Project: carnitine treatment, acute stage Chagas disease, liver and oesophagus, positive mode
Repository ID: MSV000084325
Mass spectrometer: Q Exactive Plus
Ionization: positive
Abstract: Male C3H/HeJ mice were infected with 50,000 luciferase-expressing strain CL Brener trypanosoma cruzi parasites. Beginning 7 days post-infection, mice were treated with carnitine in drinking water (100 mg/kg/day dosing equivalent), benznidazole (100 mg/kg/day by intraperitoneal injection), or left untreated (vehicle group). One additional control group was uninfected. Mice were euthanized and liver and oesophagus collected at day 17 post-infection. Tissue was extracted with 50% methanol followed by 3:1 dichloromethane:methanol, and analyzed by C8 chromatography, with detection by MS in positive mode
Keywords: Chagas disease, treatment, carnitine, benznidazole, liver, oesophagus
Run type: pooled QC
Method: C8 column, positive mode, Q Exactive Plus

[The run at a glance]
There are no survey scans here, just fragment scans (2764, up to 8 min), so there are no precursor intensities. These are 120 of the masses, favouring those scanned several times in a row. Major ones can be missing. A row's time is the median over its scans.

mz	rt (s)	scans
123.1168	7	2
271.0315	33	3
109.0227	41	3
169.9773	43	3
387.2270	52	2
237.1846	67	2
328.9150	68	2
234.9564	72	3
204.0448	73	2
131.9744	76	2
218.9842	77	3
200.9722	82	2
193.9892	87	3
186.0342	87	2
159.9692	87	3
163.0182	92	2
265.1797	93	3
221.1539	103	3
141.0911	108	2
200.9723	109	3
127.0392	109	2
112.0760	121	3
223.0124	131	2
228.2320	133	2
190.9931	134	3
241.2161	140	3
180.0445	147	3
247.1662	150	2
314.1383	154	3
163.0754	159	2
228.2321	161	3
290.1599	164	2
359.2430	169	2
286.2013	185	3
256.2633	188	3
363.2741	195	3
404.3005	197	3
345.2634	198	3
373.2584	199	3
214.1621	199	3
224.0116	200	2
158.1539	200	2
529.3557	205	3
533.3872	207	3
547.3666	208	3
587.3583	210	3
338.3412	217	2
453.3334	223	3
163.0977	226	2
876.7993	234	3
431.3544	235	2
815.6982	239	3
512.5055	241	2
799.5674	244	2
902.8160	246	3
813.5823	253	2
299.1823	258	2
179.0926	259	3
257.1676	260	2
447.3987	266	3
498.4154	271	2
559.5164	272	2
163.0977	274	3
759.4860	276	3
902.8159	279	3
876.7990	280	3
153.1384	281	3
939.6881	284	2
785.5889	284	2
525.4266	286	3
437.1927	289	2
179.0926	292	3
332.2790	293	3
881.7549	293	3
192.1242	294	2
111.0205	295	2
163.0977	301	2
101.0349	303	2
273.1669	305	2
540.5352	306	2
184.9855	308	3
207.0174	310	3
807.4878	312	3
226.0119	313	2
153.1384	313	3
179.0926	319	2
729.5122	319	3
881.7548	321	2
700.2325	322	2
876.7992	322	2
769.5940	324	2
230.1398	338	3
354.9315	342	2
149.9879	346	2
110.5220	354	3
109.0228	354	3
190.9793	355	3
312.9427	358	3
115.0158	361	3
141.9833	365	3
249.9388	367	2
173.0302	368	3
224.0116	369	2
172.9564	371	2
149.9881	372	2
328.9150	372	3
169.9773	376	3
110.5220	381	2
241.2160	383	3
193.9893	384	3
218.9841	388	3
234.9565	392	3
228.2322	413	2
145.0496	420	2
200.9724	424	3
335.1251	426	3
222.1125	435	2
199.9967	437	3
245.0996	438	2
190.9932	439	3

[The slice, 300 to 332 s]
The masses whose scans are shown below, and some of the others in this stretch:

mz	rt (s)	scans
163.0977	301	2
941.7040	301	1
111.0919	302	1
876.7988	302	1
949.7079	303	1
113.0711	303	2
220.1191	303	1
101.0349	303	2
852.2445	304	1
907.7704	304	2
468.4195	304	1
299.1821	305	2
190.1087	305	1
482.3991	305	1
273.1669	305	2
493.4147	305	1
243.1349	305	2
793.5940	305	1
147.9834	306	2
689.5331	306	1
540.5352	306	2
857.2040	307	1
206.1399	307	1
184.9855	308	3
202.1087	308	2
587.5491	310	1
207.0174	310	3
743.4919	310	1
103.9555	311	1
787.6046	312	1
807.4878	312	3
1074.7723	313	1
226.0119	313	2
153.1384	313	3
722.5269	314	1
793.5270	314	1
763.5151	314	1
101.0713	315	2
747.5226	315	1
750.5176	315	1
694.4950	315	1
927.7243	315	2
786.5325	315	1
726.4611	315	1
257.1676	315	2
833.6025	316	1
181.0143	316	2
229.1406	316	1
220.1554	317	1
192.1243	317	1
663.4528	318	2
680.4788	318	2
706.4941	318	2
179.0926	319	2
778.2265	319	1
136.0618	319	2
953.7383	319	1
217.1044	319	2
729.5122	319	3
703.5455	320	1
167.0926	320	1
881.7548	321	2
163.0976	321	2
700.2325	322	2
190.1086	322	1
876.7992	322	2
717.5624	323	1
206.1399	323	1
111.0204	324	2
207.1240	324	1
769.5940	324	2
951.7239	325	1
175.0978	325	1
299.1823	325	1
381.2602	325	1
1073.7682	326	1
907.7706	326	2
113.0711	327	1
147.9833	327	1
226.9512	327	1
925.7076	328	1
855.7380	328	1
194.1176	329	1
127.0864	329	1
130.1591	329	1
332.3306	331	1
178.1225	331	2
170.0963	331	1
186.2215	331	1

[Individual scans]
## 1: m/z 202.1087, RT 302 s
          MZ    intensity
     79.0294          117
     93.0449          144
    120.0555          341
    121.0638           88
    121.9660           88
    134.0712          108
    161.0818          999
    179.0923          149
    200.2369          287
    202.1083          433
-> Best ion formula, uncertain: C10H12N5+. Estimated probability 0.82.
Fragment ions: 202.1083 C10H12N5+ (precursor) | 161.0818 C8H9N4+ (C2H3N lost) | 134.0712 C7H8N3+ (C3H4N2 lost) | 120.0555 C6H6N3+ (C4H6N2 lost) | 93.0449 C5H5N2+ | 79.0294 C4H3N2+

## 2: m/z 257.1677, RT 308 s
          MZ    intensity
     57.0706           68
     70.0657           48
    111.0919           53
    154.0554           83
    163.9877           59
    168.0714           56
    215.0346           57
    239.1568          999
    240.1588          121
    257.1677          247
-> Neutral losses: H2O to 239.1568. Candidate ion formulas, none certain: C13H25N2OS+ 0.87. The first would be C13H24N2OS as [M+H]+. Assuming C13H25N2OS+: fragment formulas: 239.1568 C13H23N2S+, 111.0919 C6H11N2+, 70.0657 C4H8N+, 57.0706 C4H9+. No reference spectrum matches.

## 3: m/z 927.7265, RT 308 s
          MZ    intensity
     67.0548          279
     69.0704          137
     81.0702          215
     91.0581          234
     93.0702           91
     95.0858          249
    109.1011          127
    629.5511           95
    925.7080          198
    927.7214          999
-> Best ion formula, uncertain: C59H98NaO6+.

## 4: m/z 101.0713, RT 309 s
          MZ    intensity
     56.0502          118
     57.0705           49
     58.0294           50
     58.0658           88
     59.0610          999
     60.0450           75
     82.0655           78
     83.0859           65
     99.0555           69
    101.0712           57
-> Likely formula C4H8N2O ([M+H]+, ion C4H9N2O+). Estimated probability 0.81.
Fragment ions: 101.0712 C4H9N2O+ (precursor) | 60.0450 C2H6NO+ (C2H3N lost) | 59.0610 C2H7N2+ (C2H2O lost) | 58.0658 C3H8N+ (HNCO lost) | 58.0294 C2H4NO+ (C2H5N lost) | 56.0502 C3H6N+ (CH3NO lost)

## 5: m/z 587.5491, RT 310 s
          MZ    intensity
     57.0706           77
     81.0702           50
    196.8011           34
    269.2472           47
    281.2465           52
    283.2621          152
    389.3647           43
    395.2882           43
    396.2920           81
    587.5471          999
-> Fragments with one fitting formula: 81.0702 C6H9+, 57.0706 C4H9+. No confident formula. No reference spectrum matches.

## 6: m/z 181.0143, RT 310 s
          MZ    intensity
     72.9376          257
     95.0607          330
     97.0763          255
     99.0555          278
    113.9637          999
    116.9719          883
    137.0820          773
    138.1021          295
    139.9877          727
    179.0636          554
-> No confident formula. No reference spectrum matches.

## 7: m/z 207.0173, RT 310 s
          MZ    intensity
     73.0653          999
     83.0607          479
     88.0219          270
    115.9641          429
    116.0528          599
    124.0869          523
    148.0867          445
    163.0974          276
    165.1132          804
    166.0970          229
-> Fragments with one fitting formula: 83.0607 C4H7N2+. No confident formula. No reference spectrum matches.

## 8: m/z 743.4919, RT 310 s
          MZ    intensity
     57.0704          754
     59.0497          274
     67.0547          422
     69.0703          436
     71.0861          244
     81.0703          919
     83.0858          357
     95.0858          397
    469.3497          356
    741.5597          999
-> Fragments with one fitting formula: 95.0858 C7H11+, 83.0858 C6H11+, 81.0703 C6H9+, 71.0861 C5H11+, 69.0703 C5H9+, 67.0547 C5H7+, 59.0497 C3H7O+, 57.0704 C4H9+. No confident formula. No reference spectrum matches.

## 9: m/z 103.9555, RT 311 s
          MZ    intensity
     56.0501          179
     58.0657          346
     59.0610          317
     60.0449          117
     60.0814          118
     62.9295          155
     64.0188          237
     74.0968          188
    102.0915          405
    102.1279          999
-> No confident formula. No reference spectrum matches.

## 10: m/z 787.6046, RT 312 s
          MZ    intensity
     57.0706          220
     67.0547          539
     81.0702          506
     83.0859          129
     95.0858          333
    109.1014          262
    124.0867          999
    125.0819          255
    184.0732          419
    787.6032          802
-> Best ion formula, uncertain: C44H85NO8P+. What was isolated is the M+1 isotope of that ion. Estimated probability 0.70.

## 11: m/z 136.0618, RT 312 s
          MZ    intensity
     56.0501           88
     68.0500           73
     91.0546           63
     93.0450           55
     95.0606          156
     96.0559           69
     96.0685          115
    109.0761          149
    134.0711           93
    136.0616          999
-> Ion formula C5H6N5+; adduct and structure open.

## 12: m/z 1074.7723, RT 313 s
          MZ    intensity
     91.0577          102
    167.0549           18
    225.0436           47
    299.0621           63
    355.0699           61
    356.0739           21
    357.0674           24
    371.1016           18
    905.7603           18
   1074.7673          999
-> Likely siloxane background ion. Estimated probability 0.95.

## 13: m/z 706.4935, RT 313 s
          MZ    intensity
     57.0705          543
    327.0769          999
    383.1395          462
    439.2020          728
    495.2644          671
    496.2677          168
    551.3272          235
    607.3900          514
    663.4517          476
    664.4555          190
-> Fragments with one fitting formula: 57.0705 C4H9+. No confident formula. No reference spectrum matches.

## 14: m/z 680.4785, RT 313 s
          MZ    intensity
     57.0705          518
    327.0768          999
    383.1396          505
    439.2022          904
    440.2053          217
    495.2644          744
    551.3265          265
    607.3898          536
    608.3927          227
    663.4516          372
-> Likely Tris(2,4-di-tert-butylphenyl)phosphate, CC(C)(C)c1ccc(OP(=O)(Oc2ccc(C(C)(C)C)cc2C(C)(C)C)Oc2ccc(C(C)(C)C)cc2C(C)(C)C)c(C(C)(C)C)c1 (C42H63O4P, [M+NH4]+). Estimated probability 0.72.
Fragment ions: 663.4516 C42H64O4P+ (NH3 lost) | 607.3898 C38H56O4P+ (C4H11N lost) | 551.3265 C34H48O4P+ | 495.2644 C30H40O4P+ | 439.2022 C26H32O4P+ | 383.1396 C22H24O4P+ | 327.0768 C18H16O4P+ | 57.0705 C4H9+
Structure candidates for C42H63O4P [M+NH4]+, most likely first: Tris(2,4-di-tert-butylphenyl)phosphate, CC(C)(C)c1ccc(OP(=O)(Oc2ccc(C(C)(C)C)cc2C(C)(C)C)Oc2ccc(C(C)(C)C)cc2C(C)(C)C)c(C(C)(C)C)c1: 72% | none of these: 28%

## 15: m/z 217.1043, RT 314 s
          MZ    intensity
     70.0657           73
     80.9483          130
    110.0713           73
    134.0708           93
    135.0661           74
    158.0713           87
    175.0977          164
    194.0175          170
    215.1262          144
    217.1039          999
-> Fragments with one fitting formula: 134.0708 C7H8N3+, 110.0713 C5H8N3+. Often a marker: 110.0713 (histidine immonium); isomers are possible. No confident formula. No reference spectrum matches.

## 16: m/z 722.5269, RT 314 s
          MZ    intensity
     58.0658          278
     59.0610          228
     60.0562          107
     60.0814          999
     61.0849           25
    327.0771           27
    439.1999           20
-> Fragments with one fitting formula: 60.0814 C3H10N+, 59.0610 C2H7N2+, 58.0658 C3H8N+. No confident formula. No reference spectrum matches.

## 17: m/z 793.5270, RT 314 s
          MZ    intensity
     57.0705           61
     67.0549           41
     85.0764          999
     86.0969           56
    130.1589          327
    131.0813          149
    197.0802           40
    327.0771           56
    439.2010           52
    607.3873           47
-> Fragments with one fitting formula: 131.0813 C5H11N2O2+, 130.1589 C8H20N+, 86.0969 C5H12N+, 85.0764 C4H9N2+, 57.0705 C4H9+. No confident formula. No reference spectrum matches.

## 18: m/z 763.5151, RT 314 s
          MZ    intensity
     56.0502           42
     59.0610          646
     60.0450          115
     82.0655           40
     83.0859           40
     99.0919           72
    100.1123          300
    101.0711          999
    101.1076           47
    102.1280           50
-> Fragments with one fitting formula: 101.0711 C4H9N2O+, 100.1123 C6H14N+, 99.0919 C5H11N2+, 60.0450 C2H6NO+, 59.0610 C2H7N2+. No confident formula. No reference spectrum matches.

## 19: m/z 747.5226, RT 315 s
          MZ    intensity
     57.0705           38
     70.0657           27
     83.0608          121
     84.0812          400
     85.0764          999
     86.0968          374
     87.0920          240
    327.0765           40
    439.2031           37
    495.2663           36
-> Fragments with one fitting formula: 87.0920 C4H11N2+, 86.0968 C5H12N+, 85.0764 C4H9N2+, 84.0812 C5H10N+, 83.0608 C4H7N2+. Often a marker: 86.0968 (leucine or isoleucine immonium), 84.0812 (lysine or pipecolate immonium); isomers are possible. No confident formula. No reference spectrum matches.

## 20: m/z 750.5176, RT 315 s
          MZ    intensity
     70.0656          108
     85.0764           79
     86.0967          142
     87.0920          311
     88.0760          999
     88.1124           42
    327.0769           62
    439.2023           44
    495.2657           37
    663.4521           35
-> Fragments with one fitting formula: 88.0760 C4H10NO+, 87.0920 C4H11N2+, 86.0967 C5H12N+, 85.0764 C4H9N2+, 70.0656 C4H8N+. No confident formula. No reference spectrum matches.

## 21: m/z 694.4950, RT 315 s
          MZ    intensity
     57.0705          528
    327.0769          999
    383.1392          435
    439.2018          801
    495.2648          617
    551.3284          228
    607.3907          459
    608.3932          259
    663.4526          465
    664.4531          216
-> Neutral losses: CH5N to 663.4526. Fragments with one fitting formula: 57.0705 C4H9+. No confident formula. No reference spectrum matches.

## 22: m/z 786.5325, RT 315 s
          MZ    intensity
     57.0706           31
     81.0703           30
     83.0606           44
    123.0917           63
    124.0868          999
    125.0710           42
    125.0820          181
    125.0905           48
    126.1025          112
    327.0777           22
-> Fragments with one fitting formula: 126.1025 C6H12N3+, 125.0820 C5H9N4+, 124.0868 C6H10N3+, 123.0917 C7H11N2+. No confident formula. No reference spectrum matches.

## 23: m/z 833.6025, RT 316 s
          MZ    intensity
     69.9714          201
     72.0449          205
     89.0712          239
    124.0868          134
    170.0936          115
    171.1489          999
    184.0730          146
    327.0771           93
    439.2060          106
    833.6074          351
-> Fragments with one fitting formula: 124.0868 C6H10N3+, 89.0712 C3H9N2O+, 72.0449 C3H6NO+. No confident formula. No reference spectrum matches.

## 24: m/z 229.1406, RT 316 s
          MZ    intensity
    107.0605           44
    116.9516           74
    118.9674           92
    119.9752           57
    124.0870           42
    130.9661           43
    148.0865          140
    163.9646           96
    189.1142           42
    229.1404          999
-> Best ion formula, uncertain: C10H22NaO4+. This spectrum alone may not be enough to confirm it.

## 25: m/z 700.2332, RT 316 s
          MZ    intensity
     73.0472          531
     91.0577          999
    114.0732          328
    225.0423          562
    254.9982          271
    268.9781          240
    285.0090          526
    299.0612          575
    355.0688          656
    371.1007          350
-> Likely siloxane background ion. Estimated probability 0.95.

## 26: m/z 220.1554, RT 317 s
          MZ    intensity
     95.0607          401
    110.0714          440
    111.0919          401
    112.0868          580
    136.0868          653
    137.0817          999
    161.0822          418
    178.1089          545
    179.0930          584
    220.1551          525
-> Best ion formula, uncertain: C11H18N5+. Estimated probability 0.52.
Fragment ions: 220.1551 C11H18N5+ (precursor) | 178.1089 C8H12N5+ (C3H6 lost) | 161.0822 C8H9N4+ (C3H9N lost) | 137.0817 C6H9N4+ (C5H9N lost) | 136.0868 C7H10N3+ (C4H8N2 lost) | 112.0868 C5H10N3+ | 111.0919 C6H11N2+ | 110.0714 C5H8N3+ | 95.0607 C5H7N2+

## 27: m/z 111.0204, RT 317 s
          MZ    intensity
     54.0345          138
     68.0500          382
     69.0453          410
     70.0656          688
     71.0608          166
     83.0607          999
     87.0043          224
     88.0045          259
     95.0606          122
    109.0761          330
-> No confident formula. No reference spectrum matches.

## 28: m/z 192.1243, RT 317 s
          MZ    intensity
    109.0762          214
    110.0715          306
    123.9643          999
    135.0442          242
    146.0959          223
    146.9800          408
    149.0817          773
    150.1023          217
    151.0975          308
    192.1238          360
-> Best ion formula, uncertain: C9H14N5+. Estimated probability 0.57.
Fragment ions: 192.1238 C9H14N5+ (precursor) | 151.0975 C7H11N4+ (C2H3N lost) | 150.1023 C8H12N3+ (CH2N2 lost) | 149.0817 C7H9N4+ (C2H5N lost) | 110.0715 C5H8N3+ (C4H6N2 lost) | 109.0762 C6H9N2+ (C3H5N3 lost)

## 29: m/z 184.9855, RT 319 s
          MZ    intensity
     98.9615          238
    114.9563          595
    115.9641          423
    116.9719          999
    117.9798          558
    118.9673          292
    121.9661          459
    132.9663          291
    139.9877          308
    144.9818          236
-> Likely inorganic or metal-containing ion. Estimated probability 0.80.

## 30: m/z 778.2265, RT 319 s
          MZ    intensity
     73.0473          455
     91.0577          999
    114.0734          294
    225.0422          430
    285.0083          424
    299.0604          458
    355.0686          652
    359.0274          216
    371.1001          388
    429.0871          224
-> Likely siloxane background ion. Estimated probability 0.95.

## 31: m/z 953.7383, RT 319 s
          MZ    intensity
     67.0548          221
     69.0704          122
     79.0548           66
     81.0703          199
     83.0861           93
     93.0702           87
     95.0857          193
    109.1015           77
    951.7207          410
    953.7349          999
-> Fragments with one fitting formula: 109.1015 C8H13+, 95.0857 C7H11+, 93.0702 C7H9+, 83.0861 C6H11+, 81.0703 C6H9+, 79.0548 C6H7+, 69.0704 C5H9+, 67.0548 C5H7+. No confident formula. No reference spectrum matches.

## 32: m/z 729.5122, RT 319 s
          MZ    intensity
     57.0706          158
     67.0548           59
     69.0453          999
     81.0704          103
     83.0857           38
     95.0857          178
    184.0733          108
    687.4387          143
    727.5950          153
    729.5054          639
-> Fragments with one fitting formula: 95.0857 C7H11+, 81.0704 C6H9+, 69.0453 C3H5N2+, 67.0548 C5H7+, 57.0706 C4H9+. No confident formula. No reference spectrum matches.

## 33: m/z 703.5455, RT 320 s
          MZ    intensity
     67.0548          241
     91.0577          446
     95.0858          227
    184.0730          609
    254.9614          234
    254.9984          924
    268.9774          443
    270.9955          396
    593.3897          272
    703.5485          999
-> Fragments with one fitting formula: 95.0858 C7H11+, 67.0548 C5H7+. No confident formula. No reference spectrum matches.

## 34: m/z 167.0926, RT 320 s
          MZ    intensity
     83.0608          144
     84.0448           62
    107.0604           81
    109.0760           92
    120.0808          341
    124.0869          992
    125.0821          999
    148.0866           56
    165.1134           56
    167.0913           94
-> Ion formula C7H11N4O+; adduct and structure open. Estimated probability 0.93.
Fragment ions: 167.0913 C7H11N4O+ (precursor) | 125.0821 C5H9N4+ (C2H2O lost) | 124.0869 C6H10N3+ (HNCO lost) | 109.0760 C6H9N2+ (CH2N2O lost) | 107.0604 C6H7N2+ (CH4N2O lost) | 84.0448 C4H6NO+ (C3H5N3 lost) | 83.0608 C4H7N2+ (C3H4N2O lost)

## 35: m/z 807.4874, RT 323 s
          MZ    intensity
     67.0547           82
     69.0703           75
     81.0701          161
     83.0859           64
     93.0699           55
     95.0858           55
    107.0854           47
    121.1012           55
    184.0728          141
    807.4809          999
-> Fragments with one fitting formula: 121.1012 C9H13+, 107.0854 C8H11+, 95.0858 C7H11+, 93.0699 C7H9+, 83.0859 C6H11+, 81.0701 C6H9+, 69.0703 C5H9+, 67.0547 C5H7+. No confident formula. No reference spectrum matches.

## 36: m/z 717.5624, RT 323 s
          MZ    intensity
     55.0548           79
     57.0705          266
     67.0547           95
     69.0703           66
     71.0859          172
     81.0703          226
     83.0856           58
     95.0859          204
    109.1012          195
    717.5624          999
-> Fragments with one fitting formula: 109.1012 C8H13+, 95.0859 C7H11+, 83.0856 C6H11+, 81.0703 C6H9+, 71.0859 C5H11+, 69.0703 C5H9+, 67.0547 C5H7+, 57.0705 C4H9+, 55.0548 C4H7+. Candidate ion formulas, none certain: C44H77O7+ 0.14. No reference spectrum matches.

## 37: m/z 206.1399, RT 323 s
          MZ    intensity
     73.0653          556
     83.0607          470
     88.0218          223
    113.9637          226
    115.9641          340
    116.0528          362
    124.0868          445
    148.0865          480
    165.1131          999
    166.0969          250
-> Ion formula C10H16N5+; adduct and structure open. This scan alone may not settle the call. Estimated probability 0.92.
Fragment ions: 165.1131 C8H13N4+ (C2H3N lost) | 148.0865 C8H10N3+ (C2H6N2 lost) | 124.0868 C6H10N3+ (C4H6N2 lost) | 83.0607 C4H7N2+

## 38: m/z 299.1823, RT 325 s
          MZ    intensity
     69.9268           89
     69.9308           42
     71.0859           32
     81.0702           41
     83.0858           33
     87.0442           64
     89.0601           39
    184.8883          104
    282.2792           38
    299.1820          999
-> Fragments with one fitting formula: 89.0601 C4H9O2+, 87.0442 C4H7O2+, 83.0858 C6H11+, 81.0702 C6H9+, 71.0859 C5H11+. Often a marker: 89.0601 (polyethylene glycol unit); isomers are possible. No confident formula. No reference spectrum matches.

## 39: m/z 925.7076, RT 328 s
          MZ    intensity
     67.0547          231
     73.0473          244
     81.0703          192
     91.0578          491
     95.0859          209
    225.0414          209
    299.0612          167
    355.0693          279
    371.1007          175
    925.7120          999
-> Fragments with one fitting formula: 95.0859 C7H11+, 81.0703 C6H9+, 67.0547 C5H7+. No confident formula. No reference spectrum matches.

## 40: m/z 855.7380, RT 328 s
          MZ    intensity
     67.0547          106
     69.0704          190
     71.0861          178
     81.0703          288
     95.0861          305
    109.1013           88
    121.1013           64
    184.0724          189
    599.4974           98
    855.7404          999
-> Fragments with one fitting formula: 121.1013 C9H13+, 109.1013 C8H13+, 95.0861 C7H11+, 81.0703 C6H9+, 71.0861 C5H11+, 69.0704 C5H9+, 67.0547 C5H7+. No confident formula. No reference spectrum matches.

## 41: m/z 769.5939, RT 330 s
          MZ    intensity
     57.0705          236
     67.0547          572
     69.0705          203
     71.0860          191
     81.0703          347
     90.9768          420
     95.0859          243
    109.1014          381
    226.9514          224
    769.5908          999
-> Best ion formula, uncertain: C44H83NO7P+. What was isolated is the M+1 isotope of that ion. Estimated probability 0.72.

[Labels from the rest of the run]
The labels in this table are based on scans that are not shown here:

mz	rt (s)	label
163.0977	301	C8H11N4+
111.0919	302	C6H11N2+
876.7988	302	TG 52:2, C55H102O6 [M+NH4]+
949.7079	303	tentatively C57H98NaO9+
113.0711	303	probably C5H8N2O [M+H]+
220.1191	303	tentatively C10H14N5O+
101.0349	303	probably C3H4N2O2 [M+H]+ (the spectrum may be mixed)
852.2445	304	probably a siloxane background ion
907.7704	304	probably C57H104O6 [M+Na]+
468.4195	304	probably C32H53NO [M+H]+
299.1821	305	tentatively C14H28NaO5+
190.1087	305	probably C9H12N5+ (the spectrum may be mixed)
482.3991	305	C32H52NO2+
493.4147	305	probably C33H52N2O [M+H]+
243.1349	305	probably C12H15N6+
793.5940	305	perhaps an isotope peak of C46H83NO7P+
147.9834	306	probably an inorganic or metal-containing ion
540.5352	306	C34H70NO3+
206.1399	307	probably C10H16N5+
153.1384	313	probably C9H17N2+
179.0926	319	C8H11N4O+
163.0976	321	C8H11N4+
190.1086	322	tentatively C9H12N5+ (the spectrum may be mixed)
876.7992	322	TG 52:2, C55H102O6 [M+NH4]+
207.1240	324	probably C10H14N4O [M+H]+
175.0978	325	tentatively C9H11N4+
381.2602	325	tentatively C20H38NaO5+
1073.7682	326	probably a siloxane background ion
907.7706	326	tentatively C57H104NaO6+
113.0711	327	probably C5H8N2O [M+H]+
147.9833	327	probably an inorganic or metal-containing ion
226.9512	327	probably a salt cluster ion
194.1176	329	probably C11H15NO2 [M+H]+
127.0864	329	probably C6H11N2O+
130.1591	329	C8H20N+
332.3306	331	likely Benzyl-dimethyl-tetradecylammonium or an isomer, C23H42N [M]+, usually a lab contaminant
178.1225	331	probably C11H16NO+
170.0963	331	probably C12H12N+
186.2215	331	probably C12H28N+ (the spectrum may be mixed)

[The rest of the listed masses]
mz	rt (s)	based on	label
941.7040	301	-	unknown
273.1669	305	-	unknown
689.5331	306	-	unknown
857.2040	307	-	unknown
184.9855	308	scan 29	probably an inorganic or metal-containing ion
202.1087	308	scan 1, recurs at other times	tentatively C10H12N5+ (perhaps background, or a peak's tail)
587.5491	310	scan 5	unknown
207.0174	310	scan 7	unknown
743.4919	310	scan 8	unknown
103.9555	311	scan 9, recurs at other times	unknown (perhaps background, or a peak's tail)
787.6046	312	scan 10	perhaps an isotope peak of C44H85NO8P+
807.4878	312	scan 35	unknown
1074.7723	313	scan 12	probably a siloxane background ion
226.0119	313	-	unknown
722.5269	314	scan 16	unknown
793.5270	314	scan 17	unknown
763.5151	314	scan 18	unknown
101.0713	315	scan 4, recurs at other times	probably C4H8N2O [M+H]+ (perhaps background, or a peak's tail)
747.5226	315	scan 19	unknown
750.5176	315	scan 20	unknown
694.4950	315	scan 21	unknown
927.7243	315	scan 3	perhaps an isotope peak of C59H98NaO6+
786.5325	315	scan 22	unknown
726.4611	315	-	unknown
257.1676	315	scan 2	unknown
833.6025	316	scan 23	unknown
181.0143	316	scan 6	unknown
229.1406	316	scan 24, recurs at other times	tentatively C10H22NaO4+ (perhaps background, or a peak's tail)
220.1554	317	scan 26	tentatively C11H18N5+
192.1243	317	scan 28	tentatively C9H14N5+
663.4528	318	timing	probably [M+H]+ of the molecule that gives 680.4788 (likely Tris(2,4-di-tert-butylphenyl)phosphate), usually a lab contaminant
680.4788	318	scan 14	likely Tris(2,4-di-tert-butylphenyl)phosphate, C42H63O4P [M+NH4]+, usually a lab contaminant
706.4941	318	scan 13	unknown
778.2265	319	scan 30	probably a siloxane background ion
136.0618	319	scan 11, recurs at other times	probably C5H6N5+ (perhaps background, or a peak's tail)
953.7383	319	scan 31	unknown
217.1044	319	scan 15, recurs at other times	unknown (perhaps background, or a peak's tail)
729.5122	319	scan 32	unknown
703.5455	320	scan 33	unknown
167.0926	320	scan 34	C7H11N4O+
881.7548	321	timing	probably [M+Na]+ of the molecule that gives 876.7992 (TG 52:2)
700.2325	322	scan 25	probably a siloxane background ion
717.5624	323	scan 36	unknown
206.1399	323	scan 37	probably C10H16N5+
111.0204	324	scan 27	unknown
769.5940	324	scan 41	perhaps an isotope peak of C44H83NO7P+
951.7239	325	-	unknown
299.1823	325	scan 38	unknown
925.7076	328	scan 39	unknown
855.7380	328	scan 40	unknown

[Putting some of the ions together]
- At 318 s, 2 masses probably come from one molecule, likely Tris(2,4-di-tert-butylphenyl)phosphate (C42H63O4P), usually a lab contaminant: 680.4788 [M+NH4]+ and 663.4528 [M+H]+.
- At 322 s, 2 masses probably come from one molecule, TG 52:2 (C55H102O6): 876.7992 [M+NH4]+ and 881.7548 [M+Na]+.